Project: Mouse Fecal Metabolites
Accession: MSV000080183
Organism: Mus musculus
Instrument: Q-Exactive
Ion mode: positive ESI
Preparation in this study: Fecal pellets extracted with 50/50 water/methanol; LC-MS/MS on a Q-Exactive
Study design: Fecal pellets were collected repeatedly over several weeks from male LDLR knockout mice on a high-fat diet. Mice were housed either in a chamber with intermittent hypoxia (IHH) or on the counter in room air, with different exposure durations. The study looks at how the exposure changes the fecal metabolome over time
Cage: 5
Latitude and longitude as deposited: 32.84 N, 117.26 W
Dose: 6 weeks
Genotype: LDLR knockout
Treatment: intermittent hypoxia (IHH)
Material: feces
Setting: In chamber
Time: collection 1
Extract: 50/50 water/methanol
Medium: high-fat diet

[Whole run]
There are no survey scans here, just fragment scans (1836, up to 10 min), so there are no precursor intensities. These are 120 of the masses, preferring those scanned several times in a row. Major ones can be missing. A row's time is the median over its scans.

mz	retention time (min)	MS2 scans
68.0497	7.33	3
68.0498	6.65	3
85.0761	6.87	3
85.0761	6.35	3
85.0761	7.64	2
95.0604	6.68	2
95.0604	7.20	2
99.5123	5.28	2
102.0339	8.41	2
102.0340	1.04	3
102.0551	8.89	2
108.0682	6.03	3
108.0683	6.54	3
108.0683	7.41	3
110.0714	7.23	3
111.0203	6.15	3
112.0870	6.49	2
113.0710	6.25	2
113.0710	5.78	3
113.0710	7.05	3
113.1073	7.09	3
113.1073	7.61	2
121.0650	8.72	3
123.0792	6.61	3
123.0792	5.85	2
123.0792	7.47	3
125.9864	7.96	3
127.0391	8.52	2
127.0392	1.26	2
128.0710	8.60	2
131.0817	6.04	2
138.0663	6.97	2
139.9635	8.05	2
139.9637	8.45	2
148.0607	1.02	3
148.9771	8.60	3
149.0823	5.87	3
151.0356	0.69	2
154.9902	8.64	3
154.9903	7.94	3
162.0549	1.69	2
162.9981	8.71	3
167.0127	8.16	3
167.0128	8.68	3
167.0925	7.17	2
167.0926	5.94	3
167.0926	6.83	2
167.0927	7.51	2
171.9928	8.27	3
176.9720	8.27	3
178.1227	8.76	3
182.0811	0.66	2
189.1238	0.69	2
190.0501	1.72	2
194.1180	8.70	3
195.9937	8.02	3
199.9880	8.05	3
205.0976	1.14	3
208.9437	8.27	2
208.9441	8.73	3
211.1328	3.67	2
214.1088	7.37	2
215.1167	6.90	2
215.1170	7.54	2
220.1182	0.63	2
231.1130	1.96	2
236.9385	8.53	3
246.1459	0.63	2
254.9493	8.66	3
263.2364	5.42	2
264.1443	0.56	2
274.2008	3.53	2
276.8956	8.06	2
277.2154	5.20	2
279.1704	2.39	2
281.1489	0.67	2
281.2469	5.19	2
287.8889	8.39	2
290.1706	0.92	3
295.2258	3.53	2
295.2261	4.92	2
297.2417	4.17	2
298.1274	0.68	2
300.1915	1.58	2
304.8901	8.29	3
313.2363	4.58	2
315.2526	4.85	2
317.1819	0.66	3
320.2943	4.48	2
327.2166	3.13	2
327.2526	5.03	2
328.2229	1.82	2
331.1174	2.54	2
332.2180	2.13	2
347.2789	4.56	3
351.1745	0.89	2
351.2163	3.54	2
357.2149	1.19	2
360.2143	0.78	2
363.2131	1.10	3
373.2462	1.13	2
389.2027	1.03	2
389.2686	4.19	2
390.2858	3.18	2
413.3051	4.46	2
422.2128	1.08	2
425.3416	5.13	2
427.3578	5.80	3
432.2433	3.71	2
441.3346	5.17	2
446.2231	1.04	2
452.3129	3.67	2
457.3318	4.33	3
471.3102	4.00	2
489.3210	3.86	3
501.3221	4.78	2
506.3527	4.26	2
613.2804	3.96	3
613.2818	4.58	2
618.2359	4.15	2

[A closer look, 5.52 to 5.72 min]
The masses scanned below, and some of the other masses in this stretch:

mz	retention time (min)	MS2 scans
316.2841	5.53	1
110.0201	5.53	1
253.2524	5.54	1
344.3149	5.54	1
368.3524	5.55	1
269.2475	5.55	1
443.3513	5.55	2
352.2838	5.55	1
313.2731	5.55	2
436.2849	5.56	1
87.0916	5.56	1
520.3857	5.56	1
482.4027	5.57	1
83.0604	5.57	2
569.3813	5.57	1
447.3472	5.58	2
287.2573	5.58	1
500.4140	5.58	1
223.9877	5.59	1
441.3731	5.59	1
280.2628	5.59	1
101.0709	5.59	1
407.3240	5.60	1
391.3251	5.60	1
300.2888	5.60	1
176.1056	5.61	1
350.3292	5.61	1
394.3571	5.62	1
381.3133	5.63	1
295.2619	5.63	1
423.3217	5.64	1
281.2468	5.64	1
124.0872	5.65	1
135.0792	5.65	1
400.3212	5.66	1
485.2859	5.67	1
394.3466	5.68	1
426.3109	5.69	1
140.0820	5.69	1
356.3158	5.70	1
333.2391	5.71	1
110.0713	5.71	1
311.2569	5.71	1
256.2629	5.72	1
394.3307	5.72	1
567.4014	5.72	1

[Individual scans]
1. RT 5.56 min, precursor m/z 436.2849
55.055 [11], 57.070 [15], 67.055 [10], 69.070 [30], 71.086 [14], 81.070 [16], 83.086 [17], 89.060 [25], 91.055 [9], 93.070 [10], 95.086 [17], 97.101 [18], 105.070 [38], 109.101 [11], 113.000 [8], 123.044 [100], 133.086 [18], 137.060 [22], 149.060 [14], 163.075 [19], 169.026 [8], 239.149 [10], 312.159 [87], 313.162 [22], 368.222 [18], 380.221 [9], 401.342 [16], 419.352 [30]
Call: C28H38NO3+; most likely C28H37NO3 as [M+H]+. No structure assigned. A better scan would help confirm this. Confidence 0.74.
Peak assignments: 380.221 C24H30NO3+ loss of C4H8; 368.222 C23H30NO3+ loss of C5H8; 312.159 C19H22NO3+ loss of C9H16; 163.075 C10H11O2+; 149.060 C9H9O2+; 137.060 C8H9O2+; 123.044 C7H7O2+; 109.101 C8H13+; 105.070 C8H9+; 97.101 C7H13+; 95.086 C7H11+; 93.070 C7H9+; 91.055 C7H7+; 83.086 C6H11+; 81.070 C6H9+; 71.086 C5H11+; 69.070 C5H9+; 67.055 C5H7+; 57.070 C4H9+; 55.055 C4H7+

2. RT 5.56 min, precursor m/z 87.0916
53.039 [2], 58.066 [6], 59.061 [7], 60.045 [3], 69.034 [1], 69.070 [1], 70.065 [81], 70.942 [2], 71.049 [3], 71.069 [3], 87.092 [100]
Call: [M+H]+ of C4H10N2; best candidate, uncertain: Piperazine, C1CNCCN1. Confidence 0.70.
Peak assignments: 87.092 precursor; 70.065 C4H8N+ loss of NH3; 59.061 C2H7N2+ loss of C2H4; 58.066 C3H8N+ loss of CH3N
Ranked candidates for C4H10N2 [M+H]+: Piperazine, C1CNCCN1: 70%; pyrrolidin-3-amine, NC1CCNC1: 4%; not listed: 26%

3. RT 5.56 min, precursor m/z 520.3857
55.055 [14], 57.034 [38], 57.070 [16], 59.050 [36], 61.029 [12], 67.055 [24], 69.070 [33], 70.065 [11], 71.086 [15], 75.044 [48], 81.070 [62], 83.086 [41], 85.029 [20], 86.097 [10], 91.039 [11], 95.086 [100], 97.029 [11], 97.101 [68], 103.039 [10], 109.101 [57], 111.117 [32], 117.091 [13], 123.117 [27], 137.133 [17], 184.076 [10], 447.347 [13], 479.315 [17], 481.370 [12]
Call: Candidate ion formulas, none certain: C27H54NO8+, score 0.23. By mass alone: 137.133 C10H17+, 123.117 C9H15+, 111.117 C8H15+, 109.101 C8H13+, 103.039 C4H7O3+, 97.101 C7H13+, 95.086 C7H11+, 91.039 C3H7O3+, 86.097 C5H12N+, 85.029 C4H5O2+, 83.086 C6H11+, 81.070 C6H9+, 75.044 C3H7O2+, 71.086 C5H11+, 70.065 C4H8N+, 69.070 C5H9+, 67.055 C5H7+, 61.029 C2H5O2+, 59.050 C3H7O+, 57.070 C4H9+, 57.034 C3H5O+, 55.055 C4H7+.

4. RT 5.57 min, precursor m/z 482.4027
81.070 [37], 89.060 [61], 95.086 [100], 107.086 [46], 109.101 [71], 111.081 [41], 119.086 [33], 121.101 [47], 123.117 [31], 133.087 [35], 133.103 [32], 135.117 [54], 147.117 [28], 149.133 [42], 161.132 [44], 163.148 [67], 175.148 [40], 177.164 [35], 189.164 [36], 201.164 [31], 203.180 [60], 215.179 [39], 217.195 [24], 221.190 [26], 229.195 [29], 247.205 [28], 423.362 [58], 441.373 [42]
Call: Composition C25H56NO7+; not identified further. Confidence 0.95. Likely class: Organooxygen compounds. A better scan would help confirm this.
Peak assignments: 247.205 C17H27O+; 229.195 C17H25+; 221.190 C15H25O+; 217.195 C16H25+; 215.179 C16H23+; 203.180 C15H23+; 201.164 C15H21+; 189.164 C14H21+; 177.164 C13H21+; 175.148 C13H19+; 163.148 C12H19+; 161.132 C12H17+; 149.133 C11H17+; 147.117 C11H15+; 135.117 C10H15+; 123.117 C9H15+; 119.086 C9H11+; 111.081 C7H11O+; 109.101 C8H13+; 107.086 C8H11+; 95.086 C7H11+; 81.070 C6H9+

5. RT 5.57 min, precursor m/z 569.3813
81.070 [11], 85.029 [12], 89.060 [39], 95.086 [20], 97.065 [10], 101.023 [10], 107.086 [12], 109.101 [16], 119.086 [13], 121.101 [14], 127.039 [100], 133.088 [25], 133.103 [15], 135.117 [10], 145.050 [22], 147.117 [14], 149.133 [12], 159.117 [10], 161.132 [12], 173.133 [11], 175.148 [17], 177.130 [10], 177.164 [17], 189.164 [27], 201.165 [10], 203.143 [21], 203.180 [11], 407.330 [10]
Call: Ion formula probably C35H53O6+. Confidence 0.74.
Peak assignments: 407.330 C29H43O+ loss of C6H10O5; 203.180 C15H23+; 203.143 C14H19O+; 201.165 C15H21+; 189.164 C14H21+; 177.164 C13H21+; 175.148 C13H19+; 173.133 C13H17+; 161.132 C12H17+; 159.117 C12H15+; 149.133 C11H17+; 147.117 C11H15+; 145.050 C6H9O4+; 135.117 C10H15+; 127.039 C6H7O3+; 119.086 C9H11+; 109.101 C8H13+; 107.086 C8H11+; 101.023 C4H5O3+; 97.065 C6H9O+; 95.086 C7H11+; 85.029 C4H5O2+; 81.070 C6H9+

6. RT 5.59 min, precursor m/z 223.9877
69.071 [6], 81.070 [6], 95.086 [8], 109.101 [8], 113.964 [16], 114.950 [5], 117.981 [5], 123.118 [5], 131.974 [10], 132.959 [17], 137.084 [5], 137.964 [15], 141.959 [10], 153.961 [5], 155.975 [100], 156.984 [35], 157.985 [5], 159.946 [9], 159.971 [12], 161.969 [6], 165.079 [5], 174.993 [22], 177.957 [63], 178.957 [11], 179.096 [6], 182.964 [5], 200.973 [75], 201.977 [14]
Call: Likely inorganic or metal-containing ion. Confidence 0.80.

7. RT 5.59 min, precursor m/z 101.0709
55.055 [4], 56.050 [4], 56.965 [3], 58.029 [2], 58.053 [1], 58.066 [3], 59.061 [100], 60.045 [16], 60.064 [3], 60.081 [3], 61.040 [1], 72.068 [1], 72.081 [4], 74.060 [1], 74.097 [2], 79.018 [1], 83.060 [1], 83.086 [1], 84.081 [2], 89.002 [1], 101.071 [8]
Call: C4H9N2O+; most likely C4H8N2O as [M+H]+. No structure assigned. Confidence 0.78.
Peak assignments: 101.071 precursor; 60.045 C2H6NO+ loss of C2H3N; 59.061 C2H7N2+ loss of C2H2O; 56.050 C3H6N+ loss of CH3NO
Ranked candidates for C4H8N2O [M+H]+: N-(1-aminoethenyl)acetamide, C=C(N)NC(C)=O: 19%; N-(methyliminomethyl)acetamide, CN=CNC(C)=O: 7%; not listed: 74%

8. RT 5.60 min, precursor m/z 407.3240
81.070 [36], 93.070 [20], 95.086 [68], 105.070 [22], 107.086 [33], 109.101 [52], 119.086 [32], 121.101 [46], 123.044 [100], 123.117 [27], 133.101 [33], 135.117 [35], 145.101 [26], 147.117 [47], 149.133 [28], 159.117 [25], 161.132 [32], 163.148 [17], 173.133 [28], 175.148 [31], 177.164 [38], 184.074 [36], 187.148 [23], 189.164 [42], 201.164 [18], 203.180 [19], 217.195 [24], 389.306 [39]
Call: By mass alone: 173.133 C13H17+, 161.132 C12H17+, 159.117 C12H15+, 149.133 C11H17+, 147.117 C11H15+, 145.101 C11H13+, 135.117 C10H15+, 133.101 C10H13+, 123.117 C9H15+, 119.086 C9H11+, 109.101 C8H13+, 107.086 C8H11+, 105.070 C8H9+, 95.086 C7H11+, 93.070 C7H9+, 81.070 C6H9+.

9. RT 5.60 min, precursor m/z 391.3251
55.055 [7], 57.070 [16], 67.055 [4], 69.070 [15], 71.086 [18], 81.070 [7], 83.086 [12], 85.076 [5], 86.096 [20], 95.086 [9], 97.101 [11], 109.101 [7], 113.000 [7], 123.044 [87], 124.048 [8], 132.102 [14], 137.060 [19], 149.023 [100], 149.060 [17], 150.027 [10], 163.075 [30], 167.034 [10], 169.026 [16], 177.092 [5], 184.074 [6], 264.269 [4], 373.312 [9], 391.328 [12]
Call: By mass alone: 109.101 C8H13+, 97.101 C7H13+, 95.086 C7H11+, 86.096 C5H12N+, 85.076 C4H9N2+, 83.086 C6H11+, 81.070 C6H9+, 71.086 C5H11+, 69.070 C5H9+, 57.070 C4H9+, 55.055 C4H7+.

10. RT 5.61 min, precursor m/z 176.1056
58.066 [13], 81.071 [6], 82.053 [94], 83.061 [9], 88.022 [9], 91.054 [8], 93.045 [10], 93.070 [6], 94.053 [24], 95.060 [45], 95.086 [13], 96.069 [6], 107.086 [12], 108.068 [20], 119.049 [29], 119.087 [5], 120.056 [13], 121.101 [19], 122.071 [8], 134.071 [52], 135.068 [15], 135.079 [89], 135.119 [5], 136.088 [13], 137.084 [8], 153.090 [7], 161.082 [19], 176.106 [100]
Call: Ion formula probably C11H14NO+. A better scan would help confirm this. Confidence 0.79.
Peak assignments: 176.106 precursor; 135.079 C9H11O+ loss of C2H3N; 119.049 C8H7O+ loss of C3H7N; 107.086 C8H11+ loss of C3H3NO; 95.086 C7H11+ loss of C4H3NO; 93.070 C7H9+ loss of C4H5NO; 91.054 C7H7+ loss of C4H7NO; 81.071 C6H9+ loss of C5H5NO; 58.066 C3H8N+ loss of C8H6O

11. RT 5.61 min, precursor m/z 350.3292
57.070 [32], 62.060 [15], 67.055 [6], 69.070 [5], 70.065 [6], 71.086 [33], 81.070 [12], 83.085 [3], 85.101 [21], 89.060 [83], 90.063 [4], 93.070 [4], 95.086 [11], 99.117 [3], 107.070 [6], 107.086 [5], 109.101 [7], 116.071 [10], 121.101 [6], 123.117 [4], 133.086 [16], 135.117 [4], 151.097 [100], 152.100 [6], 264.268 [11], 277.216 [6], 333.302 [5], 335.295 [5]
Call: Tentatively 2-[2-(2-tridecoxyethoxy)ethoxy]ethanol, CCCCCCCCCCCCCOCCOCCOCCO or a related isomer (C19H40O4, [M+NH4]+). Confidence 0.55.
Peak assignments: 333.302 C19H41O4+ loss of NH3; 264.268 C18H34N+; 151.097 C6H15O4+ loss of C13H29N; 123.117 C9H15+; 109.101 C8H13+; 107.086 C8H11+; 107.070 C4H11O3+; 95.086 C7H11+; 93.070 C7H9+; 85.101 C6H13+; 81.070 C6H9+; 71.086 C5H11+; 69.070 C5H9+; 67.055 C5H7+; 57.070 C4H9+

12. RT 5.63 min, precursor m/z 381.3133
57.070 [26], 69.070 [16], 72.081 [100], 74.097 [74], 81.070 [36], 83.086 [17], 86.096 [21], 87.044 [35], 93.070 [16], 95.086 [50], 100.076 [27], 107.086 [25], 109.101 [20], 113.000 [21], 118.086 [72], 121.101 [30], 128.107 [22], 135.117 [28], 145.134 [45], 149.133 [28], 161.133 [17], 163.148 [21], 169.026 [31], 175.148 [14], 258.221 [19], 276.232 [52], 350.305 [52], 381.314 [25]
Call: Candidate ion formulas, none certain: C22H41N2O3+, score 0.61. If right, neutral C22H40N2O3, [M+H]+. Under C22H41N2O3+: fragments: 276.232 C18H30NO+, 175.148 C13H19+, 163.148 C12H19+, 161.133 C12H17+, 149.133 C11H17+, 145.134 C7H17N2O+, 135.117 C10H15+, 128.107 C7H14NO+, 118.086 C5H12NO2+, 109.101 C8H13+, 107.086 C8H11+, 100.076 C5H10NO+, 95.086 C7H11+, 93.070 C7H9+, 87.044 C4H7O2+, 86.096 C5H12N+, 83.086 C6H11+, 81.070 C6H9+, 74.097 C4H12N+, 72.081 C4H10N+, 69.070 C5H9+, 57.070 C4H9+.

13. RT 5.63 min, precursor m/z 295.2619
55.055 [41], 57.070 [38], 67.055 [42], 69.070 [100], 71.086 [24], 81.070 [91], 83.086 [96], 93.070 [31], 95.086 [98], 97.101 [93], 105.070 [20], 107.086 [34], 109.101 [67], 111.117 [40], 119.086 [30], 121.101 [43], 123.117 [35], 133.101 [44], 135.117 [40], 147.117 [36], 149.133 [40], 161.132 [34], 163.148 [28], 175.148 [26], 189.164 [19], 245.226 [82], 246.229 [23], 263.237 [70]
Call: A weak lead: FA 18:1;O methyl ester, C19H36O3, [M+H-H2O]+. Confidence 0.66.
Peak assignments: 263.237 C18H31O+ loss of CH4O; 245.226 C18H29+; 163.148 C12H19+ loss of C7H16O2; 161.132 C12H17+; 149.133 C11H17+ loss of C8H18O2; 147.117 C11H15+; 135.117 C10H15+ loss of C9H20O2; 133.101 C10H13+; 123.117 C9H15+ loss of C10H20O2; 119.086 C9H11+; 111.117 C8H15+ loss of C11H20O2; 109.101 C8H13+ loss of C11H22O2; 107.086 C8H11+ loss of C11H24O2; 105.070 C8H9+; 97.101 C7H13+ loss of C12H22O2; 95.086 C7H11+; 93.070 C7H9+; 83.086 C6H11+; 81.070 C6H9+; 71.086 C5H11+; 69.070 C5H9+; 67.055 C5H7+; 57.070 C4H9+; 55.055 C4H7+

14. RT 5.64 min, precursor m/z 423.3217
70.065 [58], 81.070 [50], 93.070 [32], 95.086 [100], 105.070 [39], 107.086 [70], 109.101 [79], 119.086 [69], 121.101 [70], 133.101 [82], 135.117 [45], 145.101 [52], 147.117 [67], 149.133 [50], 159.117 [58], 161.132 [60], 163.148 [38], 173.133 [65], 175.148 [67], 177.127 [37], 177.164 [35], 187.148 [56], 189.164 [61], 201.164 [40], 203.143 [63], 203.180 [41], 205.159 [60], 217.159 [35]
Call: Candidate ion formulas, none certain: C24H43N2O4+, score 0.44. By mass alone: 173.133 C13H17+, 161.132 C12H17+, 159.117 C12H15+, 149.133 C11H17+, 147.117 C11H15+, 145.101 C11H13+, 135.117 C10H15+, 133.101 C10H13+, 119.086 C9H11+, 109.101 C8H13+, 107.086 C8H11+, 105.070 C8H9+, 95.086 C7H11+, 93.070 C7H9+, 81.070 C6H9+, 70.065 C4H8N+. Possible markers: 70.065 (proline immonium).

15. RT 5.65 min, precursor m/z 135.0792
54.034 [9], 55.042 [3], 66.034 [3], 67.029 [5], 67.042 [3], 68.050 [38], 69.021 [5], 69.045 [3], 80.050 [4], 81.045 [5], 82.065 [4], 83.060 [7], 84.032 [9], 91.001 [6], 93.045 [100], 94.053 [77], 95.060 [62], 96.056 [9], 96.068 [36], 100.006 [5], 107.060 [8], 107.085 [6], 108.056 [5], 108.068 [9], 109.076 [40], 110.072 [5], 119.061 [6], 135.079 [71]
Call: Ion formula probably C9H11O+. A better scan would help confirm this. Some main peaks are unassigned, so the spectrum may be mixed.

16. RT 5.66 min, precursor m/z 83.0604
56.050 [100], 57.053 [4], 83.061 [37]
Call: C4H7N2+; most likely C4H6N2 as [M+H]+. No structure assigned. Confidence 0.95.
Peak assignments: 83.061 precursor; 56.050 C3H6N+ loss of HCN
Ranked candidates for C4H6N2 [M+H]+: Fomepizole, Cc1cn[nH]c1: 39%; 4-methylimidazole, Cc1cnc[nH]1: 9%; not listed: 52%

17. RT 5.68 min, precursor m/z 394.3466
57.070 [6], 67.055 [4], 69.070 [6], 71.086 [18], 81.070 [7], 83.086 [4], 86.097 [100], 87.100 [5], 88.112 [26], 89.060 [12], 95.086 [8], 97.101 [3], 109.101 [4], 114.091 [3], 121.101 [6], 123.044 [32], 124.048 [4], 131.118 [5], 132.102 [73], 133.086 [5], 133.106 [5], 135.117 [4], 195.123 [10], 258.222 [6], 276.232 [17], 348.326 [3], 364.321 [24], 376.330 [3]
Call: By mass alone: 95.086 C7H11+, 89.060 C4H9O2+, 88.112 C5H14N+, 86.097 C5H12N+, 81.070 C6H9+, 71.086 C5H11+, 69.070 C5H9+, 57.070 C4H9+. Possible markers: 86.097 (leucine or isoleucine immonium).

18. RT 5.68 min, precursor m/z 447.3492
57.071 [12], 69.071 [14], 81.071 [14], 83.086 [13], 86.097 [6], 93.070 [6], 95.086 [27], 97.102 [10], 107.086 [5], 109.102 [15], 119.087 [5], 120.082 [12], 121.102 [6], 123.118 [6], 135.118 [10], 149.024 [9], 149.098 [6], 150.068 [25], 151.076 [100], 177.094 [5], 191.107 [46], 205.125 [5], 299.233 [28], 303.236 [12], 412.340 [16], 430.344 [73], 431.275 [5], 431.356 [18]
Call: Candidate ion formulas, none certain: C28H47O4+, score 0.21. By mass alone: 135.118 C10H15+, 123.118 C9H15+, 109.102 C8H13+, 107.086 C8H11+, 97.102 C7H13+, 95.086 C7H11+, 93.070 C7H9+, 86.097 C5H12N+, 83.086 C6H11+, 81.071 C6H9+, 69.071 C5H9+, 57.071 C4H9+.

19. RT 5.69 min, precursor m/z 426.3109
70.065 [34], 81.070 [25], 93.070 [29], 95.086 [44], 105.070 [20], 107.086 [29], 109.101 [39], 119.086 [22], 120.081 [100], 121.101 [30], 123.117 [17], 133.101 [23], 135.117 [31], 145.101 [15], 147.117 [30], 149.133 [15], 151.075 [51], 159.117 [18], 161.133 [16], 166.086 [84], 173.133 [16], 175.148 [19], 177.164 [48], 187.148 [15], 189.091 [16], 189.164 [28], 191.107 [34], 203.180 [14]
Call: Candidate ion formulas, none certain: C26H40N3O2+, score 0.13. By mass alone: 173.133 C13H17+, 161.133 C12H17+, 159.117 C12H15+, 149.133 C11H17+, 147.117 C11H15+, 145.101 C11H13+, 135.117 C10H15+, 133.101 C10H13+, 123.117 C9H15+, 120.081 C8H10N+, 119.086 C9H11+, 109.101 C8H13+, 107.086 C8H11+, 105.070 C8H9+, 95.086 C7H11+, 93.070 C7H9+, 81.070 C6H9+, 70.065 C4H8N+. Possible markers: 120.081 (phenylalanine immonium), 70.065 (proline immonium).

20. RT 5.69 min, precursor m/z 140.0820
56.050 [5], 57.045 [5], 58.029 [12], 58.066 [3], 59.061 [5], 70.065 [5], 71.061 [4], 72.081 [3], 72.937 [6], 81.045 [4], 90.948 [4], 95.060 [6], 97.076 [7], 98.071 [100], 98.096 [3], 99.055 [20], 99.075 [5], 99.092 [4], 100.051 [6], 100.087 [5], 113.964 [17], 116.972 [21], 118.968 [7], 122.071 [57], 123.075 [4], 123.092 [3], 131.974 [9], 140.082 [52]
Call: C6H10N3O+; most likely C6H9N3O as [M+H]+. No structure assigned. Confidence 0.85.
Peak assignments: 140.082 precursor; 122.071 C6H8N3+ loss of H2O; 100.051 C3H6N3O+ loss of C3H4; 99.055 C4H7N2O+ loss of C2H3N; 98.071 C4H8N3+ loss of C2H2O; 97.076 C5H9N2+ loss of HNCO; 95.060 C5H7N2+ loss of CH3NO; 71.061 C3H7N2+ loss of C3H3NO; 70.065 C4H8N+ loss of C2H2N2O; 59.061 C2H7N2+ loss of C4H3NO; 58.029 C2H4NO+ loss of C4H6N2; 57.045 C2H5N2+ loss of C4H5NO; 56.050 C3H6N+ loss of C3H4N2O

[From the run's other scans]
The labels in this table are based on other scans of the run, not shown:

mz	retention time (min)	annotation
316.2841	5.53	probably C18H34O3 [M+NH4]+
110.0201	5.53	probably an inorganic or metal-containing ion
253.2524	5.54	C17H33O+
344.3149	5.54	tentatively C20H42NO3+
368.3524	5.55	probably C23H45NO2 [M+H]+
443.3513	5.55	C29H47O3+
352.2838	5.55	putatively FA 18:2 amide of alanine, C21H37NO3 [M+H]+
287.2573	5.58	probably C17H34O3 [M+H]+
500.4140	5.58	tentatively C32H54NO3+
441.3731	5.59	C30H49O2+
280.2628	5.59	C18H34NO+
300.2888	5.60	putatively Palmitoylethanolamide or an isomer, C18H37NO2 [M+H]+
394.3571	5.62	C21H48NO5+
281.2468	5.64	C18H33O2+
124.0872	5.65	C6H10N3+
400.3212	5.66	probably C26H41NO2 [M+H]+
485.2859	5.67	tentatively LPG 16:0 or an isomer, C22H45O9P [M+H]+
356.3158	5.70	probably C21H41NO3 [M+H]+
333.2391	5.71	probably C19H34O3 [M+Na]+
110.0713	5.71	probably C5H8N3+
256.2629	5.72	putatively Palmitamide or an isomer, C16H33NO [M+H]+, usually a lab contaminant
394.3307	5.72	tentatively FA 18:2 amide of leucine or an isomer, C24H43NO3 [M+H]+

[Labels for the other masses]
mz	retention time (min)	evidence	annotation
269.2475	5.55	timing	probably [M+H-H2O]+ of the molecule that gives 287.2573 (C17H34O3)
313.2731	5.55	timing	probably [M+H]+ of the molecule that gives 295.2619 (tentatively FA 18:1;O methyl ester)
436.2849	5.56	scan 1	probably C28H37NO3 [M+H]+
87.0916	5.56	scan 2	tentatively Piperazine, C4H10N2 [M+H]+
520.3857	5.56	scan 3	unknown
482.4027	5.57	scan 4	probably C25H56NO7+
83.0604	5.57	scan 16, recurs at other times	probably C4H6N2 [M+H]+ (perhaps background, or a peak's tail)
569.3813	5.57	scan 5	tentatively C35H53O6+
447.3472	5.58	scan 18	unknown
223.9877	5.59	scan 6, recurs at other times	probably an inorganic or metal-containing ion (perhaps background, or a peak's tail)
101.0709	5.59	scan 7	probably C4H8N2O [M+H]+
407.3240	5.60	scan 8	unknown
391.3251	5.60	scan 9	unknown
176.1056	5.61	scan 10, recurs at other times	tentatively C11H14NO+ (perhaps background, or a peak's tail)
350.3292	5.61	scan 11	tentatively 2-[2-(2-tridecoxyethoxy)ethoxy]ethanol or an isomer, C19H40O4 [M+NH4]+, usually a lab contaminant
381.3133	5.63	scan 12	unknown
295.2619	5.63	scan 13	tentatively FA 18:1;O methyl ester, C19H36O3 [M+H-H2O]+
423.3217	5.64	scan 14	unknown
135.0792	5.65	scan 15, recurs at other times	tentatively C9H11O+ (the spectrum may be mixed) (perhaps background, or a peak's tail)
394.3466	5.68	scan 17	unknown
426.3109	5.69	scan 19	unknown
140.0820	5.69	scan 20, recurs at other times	probably C6H9N3O [M+H]+ (perhaps background, or a peak's tail)
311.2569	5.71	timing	probably [M+H]+ of the molecule that gives 333.2391 (C19H34O3)
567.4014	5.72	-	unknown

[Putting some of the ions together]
- At 5.58 min, 2 masses probably come from one molecule, C17H34O3: 287.2573 [M+H]+ and 269.2475 [M+H-H2O]+.
- At 5.63 min, 2 masses probably come from one molecule, tentatively FA 18:1;O methyl ester (C19H36O3): 295.2619 [M+H-H2O]+ and 313.2731 [M+H]+.
- At 5.71 min, 2 masses probably come from one molecule, C19H34O3: 333.2391 [M+Na]+ and 311.2569 [M+H]+.